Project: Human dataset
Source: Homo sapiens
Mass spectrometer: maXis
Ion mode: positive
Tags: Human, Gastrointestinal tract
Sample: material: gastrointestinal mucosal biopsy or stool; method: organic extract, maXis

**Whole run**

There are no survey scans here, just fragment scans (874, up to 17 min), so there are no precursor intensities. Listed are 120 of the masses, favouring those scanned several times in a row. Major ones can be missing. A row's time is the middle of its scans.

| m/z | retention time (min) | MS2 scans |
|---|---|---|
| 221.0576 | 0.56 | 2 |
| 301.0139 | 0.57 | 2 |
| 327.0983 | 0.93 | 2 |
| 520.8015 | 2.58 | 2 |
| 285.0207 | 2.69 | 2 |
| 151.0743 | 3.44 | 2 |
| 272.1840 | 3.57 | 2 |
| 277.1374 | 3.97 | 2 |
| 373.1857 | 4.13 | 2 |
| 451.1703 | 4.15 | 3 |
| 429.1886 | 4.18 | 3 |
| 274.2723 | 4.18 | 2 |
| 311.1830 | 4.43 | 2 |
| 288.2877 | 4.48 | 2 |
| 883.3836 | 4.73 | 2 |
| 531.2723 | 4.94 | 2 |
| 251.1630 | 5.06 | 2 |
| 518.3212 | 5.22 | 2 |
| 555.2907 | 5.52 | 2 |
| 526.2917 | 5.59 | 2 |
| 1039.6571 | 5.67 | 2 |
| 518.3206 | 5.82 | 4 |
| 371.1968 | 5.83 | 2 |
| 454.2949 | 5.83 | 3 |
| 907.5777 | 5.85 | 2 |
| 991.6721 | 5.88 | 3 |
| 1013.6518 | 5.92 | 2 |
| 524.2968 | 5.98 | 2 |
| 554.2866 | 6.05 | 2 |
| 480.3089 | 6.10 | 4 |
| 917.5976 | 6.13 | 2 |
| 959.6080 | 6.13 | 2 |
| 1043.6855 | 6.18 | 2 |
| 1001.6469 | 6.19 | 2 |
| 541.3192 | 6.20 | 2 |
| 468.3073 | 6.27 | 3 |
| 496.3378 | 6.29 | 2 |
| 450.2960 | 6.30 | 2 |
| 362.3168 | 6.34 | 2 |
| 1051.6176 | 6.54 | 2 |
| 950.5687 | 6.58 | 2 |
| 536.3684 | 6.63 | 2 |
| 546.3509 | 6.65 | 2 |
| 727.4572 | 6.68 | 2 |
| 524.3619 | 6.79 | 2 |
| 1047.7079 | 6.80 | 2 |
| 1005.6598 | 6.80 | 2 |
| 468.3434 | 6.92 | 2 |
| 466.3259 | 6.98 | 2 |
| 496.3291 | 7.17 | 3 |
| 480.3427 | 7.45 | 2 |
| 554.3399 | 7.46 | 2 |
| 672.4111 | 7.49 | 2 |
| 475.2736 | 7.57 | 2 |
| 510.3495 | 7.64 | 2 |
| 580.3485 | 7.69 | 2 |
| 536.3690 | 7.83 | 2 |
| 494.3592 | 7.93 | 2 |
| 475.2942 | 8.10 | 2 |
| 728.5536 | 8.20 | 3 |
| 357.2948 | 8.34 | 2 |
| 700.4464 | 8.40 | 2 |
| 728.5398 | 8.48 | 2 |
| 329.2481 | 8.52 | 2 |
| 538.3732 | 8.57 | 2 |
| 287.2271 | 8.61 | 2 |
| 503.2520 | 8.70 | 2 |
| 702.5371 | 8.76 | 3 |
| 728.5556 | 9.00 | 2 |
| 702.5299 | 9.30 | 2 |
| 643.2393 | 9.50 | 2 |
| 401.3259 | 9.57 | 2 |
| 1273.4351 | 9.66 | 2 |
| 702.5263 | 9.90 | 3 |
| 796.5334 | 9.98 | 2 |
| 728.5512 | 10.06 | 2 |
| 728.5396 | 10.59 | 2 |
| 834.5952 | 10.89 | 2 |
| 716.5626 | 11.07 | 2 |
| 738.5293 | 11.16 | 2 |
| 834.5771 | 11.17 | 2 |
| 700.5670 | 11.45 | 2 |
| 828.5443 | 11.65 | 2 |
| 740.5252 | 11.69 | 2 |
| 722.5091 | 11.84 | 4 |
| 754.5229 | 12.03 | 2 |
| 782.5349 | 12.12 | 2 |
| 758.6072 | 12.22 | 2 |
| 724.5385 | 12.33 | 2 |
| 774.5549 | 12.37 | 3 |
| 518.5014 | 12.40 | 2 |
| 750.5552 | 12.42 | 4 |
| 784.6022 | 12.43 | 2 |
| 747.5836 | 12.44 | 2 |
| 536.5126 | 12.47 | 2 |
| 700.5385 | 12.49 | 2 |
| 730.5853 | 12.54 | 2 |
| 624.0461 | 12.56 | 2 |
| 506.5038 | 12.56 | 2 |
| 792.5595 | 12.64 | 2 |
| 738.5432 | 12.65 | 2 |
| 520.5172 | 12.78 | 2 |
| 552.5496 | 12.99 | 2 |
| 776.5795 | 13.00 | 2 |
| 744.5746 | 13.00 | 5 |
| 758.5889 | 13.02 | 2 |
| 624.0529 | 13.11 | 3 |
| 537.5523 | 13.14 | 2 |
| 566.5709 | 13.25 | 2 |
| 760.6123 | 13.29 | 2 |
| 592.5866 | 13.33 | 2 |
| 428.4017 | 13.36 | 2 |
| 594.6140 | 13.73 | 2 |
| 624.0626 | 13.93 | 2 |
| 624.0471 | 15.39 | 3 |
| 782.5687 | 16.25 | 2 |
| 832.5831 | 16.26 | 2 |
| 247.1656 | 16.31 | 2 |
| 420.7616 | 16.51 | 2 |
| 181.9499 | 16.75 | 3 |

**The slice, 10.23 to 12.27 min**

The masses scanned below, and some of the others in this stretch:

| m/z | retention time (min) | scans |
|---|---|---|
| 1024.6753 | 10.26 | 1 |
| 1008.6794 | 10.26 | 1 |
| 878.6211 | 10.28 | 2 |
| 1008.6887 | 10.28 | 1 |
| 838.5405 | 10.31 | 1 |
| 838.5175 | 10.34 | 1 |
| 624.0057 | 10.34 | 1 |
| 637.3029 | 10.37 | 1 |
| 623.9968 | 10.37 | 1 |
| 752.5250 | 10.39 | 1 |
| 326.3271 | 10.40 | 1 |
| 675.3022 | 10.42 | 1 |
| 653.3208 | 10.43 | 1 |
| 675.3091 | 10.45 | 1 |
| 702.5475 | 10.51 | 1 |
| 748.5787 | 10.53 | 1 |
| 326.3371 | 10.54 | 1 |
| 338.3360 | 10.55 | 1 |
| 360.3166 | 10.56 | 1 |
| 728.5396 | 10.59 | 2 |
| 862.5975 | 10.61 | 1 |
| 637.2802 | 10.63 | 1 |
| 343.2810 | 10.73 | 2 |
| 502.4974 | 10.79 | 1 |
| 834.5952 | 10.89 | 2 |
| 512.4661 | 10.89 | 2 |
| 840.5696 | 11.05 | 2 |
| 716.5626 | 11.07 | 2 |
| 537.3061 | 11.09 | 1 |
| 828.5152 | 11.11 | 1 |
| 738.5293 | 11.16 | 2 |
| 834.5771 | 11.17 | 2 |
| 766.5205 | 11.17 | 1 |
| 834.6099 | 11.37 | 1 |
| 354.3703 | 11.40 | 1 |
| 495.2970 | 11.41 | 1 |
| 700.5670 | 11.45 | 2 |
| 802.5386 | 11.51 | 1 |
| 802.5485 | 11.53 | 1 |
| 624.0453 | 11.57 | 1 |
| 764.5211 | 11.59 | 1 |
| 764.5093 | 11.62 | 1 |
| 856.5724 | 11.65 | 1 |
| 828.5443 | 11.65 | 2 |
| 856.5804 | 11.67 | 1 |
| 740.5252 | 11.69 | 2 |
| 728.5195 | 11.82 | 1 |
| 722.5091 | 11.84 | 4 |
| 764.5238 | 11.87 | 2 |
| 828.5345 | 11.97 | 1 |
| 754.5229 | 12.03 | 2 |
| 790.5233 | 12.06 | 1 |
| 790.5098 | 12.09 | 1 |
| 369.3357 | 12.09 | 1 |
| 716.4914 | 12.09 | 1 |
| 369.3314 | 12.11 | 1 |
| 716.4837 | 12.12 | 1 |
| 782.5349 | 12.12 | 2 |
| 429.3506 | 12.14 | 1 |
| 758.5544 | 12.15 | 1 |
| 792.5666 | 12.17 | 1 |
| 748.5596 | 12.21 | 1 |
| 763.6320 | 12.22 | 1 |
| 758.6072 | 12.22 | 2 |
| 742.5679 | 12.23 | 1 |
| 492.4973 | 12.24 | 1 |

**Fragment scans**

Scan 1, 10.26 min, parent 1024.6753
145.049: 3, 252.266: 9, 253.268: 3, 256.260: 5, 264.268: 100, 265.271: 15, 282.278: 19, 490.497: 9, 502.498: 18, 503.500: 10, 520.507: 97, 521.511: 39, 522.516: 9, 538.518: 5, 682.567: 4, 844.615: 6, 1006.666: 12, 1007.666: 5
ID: Tentatively iGb3Cer d18:1/16:0, CCCCCCCCCCCCCC=CC(O)C(COC1OC(CO)C(OC2OC(CO)C(O)C(OC3OC(CO)C(O)C(O)C3O)C2O)C(O)C1O)NC(=O)CCCCCCCCCCCCCCC or a related isomer (C52H97NO18, [M+H]+). Some main peaks are unassigned, so the spectrum may be mixed.

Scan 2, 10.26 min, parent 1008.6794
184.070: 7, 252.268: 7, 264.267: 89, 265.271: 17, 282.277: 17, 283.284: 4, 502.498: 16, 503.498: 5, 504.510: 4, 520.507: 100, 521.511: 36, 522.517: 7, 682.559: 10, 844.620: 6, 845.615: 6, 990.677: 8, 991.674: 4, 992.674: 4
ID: The ion is C52H98NO17+. Some main peaks are unassigned, so the spectrum may be mixed.

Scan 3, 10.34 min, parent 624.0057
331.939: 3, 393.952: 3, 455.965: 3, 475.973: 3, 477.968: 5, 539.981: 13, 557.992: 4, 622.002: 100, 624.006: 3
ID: Likely inorganic or metal-containing ion. Estimated probability 0.80.

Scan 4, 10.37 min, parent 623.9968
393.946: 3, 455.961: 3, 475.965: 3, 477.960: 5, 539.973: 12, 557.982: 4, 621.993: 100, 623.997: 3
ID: Likely inorganic or metal-containing ion. Estimated probability 0.80.

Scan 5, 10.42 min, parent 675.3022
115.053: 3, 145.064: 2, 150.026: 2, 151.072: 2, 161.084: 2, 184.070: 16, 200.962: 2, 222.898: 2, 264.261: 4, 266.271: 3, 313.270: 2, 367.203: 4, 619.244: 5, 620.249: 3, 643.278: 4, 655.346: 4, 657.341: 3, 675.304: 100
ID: Precursor loses CH4O to 643.278. By mass alone: 115.053 C9H7+.

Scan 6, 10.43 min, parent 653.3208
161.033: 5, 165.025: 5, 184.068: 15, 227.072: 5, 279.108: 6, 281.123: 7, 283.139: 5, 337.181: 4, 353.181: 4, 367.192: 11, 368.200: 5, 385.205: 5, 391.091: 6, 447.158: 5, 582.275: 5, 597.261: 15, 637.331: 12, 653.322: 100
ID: Unassigned.

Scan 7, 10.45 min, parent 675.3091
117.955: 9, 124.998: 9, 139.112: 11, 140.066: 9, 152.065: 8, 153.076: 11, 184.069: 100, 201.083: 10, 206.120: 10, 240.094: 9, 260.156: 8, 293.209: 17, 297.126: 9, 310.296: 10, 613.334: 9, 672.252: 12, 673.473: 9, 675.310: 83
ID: By mass alone: 139.112 C9H15O+.

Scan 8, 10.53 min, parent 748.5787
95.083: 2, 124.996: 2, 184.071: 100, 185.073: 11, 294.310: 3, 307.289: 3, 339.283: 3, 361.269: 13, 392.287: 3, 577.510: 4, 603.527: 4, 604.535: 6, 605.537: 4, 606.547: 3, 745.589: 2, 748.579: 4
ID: phosphatidylcholine; PC 33:0; C41H82NO8P; [M+H]+. Only the total of carbons and double bonds is known.

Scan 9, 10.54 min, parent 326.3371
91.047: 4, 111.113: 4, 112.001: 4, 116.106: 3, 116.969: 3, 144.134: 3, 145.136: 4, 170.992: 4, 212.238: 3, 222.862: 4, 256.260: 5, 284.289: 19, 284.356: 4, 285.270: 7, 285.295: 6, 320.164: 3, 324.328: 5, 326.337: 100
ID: Precursor loses C3H6 to 284.289.

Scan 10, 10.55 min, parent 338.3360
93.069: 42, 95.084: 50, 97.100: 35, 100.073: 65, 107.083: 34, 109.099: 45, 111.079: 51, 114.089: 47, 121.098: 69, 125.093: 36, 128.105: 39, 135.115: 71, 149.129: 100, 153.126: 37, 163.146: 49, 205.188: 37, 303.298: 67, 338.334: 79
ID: Precursor loses H2O + NH3 to 303.298. By mass alone: 97.100 C7H13+, 93.069 C7H9+.

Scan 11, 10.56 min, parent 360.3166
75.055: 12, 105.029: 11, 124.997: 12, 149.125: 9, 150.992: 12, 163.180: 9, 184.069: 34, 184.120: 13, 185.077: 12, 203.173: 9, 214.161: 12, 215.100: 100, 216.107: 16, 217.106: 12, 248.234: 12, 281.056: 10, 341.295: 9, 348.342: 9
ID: By mass alone: 75.055 C2H7N2O+.

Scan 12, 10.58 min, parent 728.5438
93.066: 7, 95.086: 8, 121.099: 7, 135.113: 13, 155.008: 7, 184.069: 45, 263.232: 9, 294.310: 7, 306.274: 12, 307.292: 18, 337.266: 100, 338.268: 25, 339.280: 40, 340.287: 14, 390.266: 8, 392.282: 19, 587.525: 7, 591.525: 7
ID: By mass alone: 95.086 C7H11+.

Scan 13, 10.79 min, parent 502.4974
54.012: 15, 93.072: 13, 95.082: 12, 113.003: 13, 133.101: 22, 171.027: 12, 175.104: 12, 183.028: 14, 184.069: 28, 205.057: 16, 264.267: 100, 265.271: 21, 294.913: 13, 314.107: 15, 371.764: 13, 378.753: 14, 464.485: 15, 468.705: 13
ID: Best ion formula, uncertain: C34H64NO+. Some main peaks are unassigned, so the spectrum may be mixed.

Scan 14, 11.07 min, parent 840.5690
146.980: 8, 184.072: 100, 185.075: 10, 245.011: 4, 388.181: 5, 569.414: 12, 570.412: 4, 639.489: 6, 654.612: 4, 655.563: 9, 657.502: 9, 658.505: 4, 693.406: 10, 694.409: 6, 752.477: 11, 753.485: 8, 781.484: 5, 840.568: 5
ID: Tentatively the lipid PS 40:4 (C46H82NO10P, [M+H]+). Estimated probability 0.59.
Peak formulas, by exact mass:
655.563 C43H75O4+
752.477 C41H71NO9P+ loss of C5H12O
840.568 C46H83NO10P+ (precursor)

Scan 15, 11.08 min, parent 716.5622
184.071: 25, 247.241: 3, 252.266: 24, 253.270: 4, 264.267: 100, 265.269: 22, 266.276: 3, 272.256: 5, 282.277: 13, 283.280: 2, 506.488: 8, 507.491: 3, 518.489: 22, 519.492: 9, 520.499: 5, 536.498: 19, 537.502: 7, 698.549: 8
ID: Ion C40H78NO9+, likely [M+H]+ of C40H77NO9; structure open. Estimated probability 1.00. Class: Sphingolipids.
Peak formulas, by exact mass:
252.266 C17H34N+
264.267 C18H34N+
272.256 C16H34NO2+
282.277 C18H36NO+
506.488 C33H64NO2+
518.489 C34H64NO2+
536.498 C34H66NO3+
698.549 C40H76NO8+ loss of H2O

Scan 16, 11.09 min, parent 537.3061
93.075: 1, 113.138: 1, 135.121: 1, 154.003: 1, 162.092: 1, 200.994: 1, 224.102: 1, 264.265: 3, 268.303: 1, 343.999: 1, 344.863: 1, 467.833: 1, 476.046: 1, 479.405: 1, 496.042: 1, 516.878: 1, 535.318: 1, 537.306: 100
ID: Best ion formula, uncertain: C31H47NaO4P+. Another ion of the same compound would help confirm this.

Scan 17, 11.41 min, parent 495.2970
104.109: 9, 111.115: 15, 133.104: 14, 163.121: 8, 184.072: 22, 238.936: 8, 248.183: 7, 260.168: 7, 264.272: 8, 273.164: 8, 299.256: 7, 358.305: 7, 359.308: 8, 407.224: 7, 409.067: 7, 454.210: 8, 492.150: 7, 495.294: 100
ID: By mass alone: 111.115 C8H15+.

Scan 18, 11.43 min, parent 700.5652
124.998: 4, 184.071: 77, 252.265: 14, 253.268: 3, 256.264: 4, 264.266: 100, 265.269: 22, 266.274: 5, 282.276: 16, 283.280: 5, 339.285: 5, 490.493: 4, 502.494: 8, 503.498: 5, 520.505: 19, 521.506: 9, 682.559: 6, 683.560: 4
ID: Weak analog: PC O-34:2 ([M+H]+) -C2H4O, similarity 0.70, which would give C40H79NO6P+. Precursor loses C6H12O6 to 520.505.

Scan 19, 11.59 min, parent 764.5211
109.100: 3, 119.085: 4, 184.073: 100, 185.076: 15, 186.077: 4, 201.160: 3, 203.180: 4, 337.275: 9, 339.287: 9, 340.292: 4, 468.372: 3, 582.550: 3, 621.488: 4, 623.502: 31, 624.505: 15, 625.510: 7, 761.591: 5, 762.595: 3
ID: The ion is C43H75NO8P+. Estimated probability 0.99. Class: Glycerophospholipids.
Peak formulas, by exact mass:
119.085 C9H11+
339.287 C21H39O3+
623.502 C41H67O4+

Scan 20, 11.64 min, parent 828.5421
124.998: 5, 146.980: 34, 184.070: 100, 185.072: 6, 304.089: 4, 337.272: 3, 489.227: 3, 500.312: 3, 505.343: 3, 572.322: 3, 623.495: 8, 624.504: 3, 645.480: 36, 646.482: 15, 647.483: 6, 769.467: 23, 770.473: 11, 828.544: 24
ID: Best ion formula, uncertain: C46H80NNaO8P+. Estimated probability 0.63. Class: Glycerophospholipids.
Peak formulas, by exact mass:
146.980 C2H5NaO4P+
828.544 C46H80NNaO8P+ (precursor)

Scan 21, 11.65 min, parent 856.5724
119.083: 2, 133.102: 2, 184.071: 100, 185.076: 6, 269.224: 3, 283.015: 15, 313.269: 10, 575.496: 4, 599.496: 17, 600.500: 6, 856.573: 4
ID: Best ion formula, uncertain: C46H83NO11P+.

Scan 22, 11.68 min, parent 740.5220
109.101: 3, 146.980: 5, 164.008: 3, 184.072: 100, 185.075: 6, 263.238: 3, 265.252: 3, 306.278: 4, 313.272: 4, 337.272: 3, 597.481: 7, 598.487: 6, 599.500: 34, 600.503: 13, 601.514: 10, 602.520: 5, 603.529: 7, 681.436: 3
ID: The ion is C41H75NO8P+. Estimated probability 0.95. Class: Glycerophospholipids.
Peak formulas, by exact mass:
306.278 C20H36NO+
313.272 C19H37O3+
599.500 C39H67O4+
601.514 C39H69O4+
603.529 C39H71O4+

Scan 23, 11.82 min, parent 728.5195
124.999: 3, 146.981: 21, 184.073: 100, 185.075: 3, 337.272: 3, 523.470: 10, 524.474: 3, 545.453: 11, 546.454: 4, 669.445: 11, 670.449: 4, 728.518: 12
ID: Best ion formula, uncertain: C38H76NNaO8P+. Estimated probability 0.87. Class: Glycerophospholipids.
Peak formulas, by exact mass:
146.981 C2H5NaO4P+
669.445 C35H67NaO8P+ loss of C3H9N
728.518 C38H76NNaO8P+ (precursor)

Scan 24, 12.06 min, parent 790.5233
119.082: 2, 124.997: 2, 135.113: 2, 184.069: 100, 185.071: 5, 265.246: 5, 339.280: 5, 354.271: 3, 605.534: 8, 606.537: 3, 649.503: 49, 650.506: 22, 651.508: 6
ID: Best ion formula, uncertain: C41H77NO11P+.

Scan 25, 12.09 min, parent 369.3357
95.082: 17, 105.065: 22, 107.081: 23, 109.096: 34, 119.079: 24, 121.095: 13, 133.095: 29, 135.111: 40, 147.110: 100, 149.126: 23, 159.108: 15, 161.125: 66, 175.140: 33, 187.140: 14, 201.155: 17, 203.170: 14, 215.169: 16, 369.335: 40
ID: By mass alone: 135.111 C5H15N2O2+, 133.095 C5H13N2O2+, 121.095 C4H13N2O2+.

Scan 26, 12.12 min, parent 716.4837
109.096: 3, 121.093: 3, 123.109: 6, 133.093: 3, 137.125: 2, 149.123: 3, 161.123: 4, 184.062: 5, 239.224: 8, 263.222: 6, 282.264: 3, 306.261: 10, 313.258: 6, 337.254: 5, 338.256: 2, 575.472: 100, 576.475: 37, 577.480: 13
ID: Best ion formula, uncertain: C38H71NO9P+.

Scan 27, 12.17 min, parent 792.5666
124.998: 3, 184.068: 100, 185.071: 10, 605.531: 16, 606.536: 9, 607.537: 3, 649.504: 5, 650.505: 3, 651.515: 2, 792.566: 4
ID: Best ion formula, uncertain: C42H83NO10P+. Some main peaks are unassigned, so the spectrum may be mixed.

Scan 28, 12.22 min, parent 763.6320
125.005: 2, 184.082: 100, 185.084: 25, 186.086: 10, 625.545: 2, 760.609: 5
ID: Best ion formula, uncertain: C42H88N2O7P+.

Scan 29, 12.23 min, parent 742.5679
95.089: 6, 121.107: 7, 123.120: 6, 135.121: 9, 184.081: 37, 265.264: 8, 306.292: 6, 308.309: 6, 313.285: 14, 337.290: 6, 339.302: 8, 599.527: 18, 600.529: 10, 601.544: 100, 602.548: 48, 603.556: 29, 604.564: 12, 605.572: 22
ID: Ion C42H81NO7P+, likely [M+H]+ of C42H80NO7P; structure open. A better scan would help confirm this. Estimated probability 0.78.
Peak formulas, by exact mass:
339.302 C25H39+
604.564 C39H74NO3+

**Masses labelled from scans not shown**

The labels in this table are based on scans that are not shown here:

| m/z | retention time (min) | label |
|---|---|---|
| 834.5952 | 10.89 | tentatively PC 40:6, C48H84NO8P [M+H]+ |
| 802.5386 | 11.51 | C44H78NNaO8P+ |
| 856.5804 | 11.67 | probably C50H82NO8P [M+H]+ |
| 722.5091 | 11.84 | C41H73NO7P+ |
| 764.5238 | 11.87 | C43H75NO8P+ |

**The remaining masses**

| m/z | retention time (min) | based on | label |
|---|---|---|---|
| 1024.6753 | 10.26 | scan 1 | tentatively iGb3Cer d18:1/16:0 or an isomer, C52H97NO18 [M+H]+ (the spectrum may be mixed) |
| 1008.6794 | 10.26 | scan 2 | probably C52H98NO17+ (the spectrum may be mixed) |
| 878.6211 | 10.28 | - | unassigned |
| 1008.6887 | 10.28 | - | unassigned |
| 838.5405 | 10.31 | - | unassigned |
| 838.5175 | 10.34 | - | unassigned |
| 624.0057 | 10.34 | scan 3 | probably an inorganic or metal-containing ion |
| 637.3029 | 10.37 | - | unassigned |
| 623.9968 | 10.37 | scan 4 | probably an inorganic or metal-containing ion |
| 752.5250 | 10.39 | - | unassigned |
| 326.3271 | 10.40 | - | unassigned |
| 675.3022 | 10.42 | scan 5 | unassigned |
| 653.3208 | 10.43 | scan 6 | unassigned |
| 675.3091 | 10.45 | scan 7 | unassigned |
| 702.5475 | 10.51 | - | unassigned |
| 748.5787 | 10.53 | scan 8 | PC 33:0, C41H82NO8P [M+H]+ |
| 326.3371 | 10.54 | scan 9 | unassigned |
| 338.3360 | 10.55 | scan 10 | unassigned |
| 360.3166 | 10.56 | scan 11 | unassigned |
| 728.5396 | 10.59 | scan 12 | unassigned |
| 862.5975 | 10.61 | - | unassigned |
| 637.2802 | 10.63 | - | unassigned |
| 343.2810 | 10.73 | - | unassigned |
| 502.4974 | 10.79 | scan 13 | tentatively C34H64NO+ (the spectrum may be mixed) |
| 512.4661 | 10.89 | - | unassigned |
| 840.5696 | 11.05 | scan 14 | tentatively PS 40:4, C46H82NO10P [M+H]+ |
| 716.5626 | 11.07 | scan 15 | probably C40H77NO9 [M+H]+ |
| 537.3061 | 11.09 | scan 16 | tentatively C31H47NaO4P+ |
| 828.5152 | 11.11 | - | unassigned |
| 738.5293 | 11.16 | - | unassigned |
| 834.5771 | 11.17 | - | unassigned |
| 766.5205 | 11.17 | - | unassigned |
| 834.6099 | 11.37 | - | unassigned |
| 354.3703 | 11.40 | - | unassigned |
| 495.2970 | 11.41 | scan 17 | unassigned |
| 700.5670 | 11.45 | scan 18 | unassigned |
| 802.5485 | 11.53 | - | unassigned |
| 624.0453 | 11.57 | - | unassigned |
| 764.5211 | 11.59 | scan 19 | C43H75NO8P+ |
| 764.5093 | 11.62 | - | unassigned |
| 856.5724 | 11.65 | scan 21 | tentatively C46H83NO11P+ |
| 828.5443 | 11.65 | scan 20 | tentatively C46H80NNaO8P+ |
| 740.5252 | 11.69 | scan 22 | C41H75NO8P+ |
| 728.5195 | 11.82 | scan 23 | tentatively C38H76NNaO8P+ |
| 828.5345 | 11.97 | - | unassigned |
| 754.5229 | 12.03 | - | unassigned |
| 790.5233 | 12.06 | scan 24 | tentatively C41H77NO11P+ |
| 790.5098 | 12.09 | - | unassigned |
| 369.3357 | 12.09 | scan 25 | unassigned |
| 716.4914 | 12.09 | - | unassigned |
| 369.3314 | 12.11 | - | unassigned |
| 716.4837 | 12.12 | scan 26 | tentatively C38H71NO9P+ |
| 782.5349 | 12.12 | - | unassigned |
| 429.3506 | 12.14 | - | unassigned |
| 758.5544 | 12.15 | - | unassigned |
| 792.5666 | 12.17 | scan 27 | tentatively C42H83NO10P+ (the spectrum may be mixed) |
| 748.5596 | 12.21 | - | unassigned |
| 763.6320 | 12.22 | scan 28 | tentatively C42H88N2O7P+ |
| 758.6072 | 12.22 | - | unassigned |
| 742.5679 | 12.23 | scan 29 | probably C42H80NO7P [M+H]+ |
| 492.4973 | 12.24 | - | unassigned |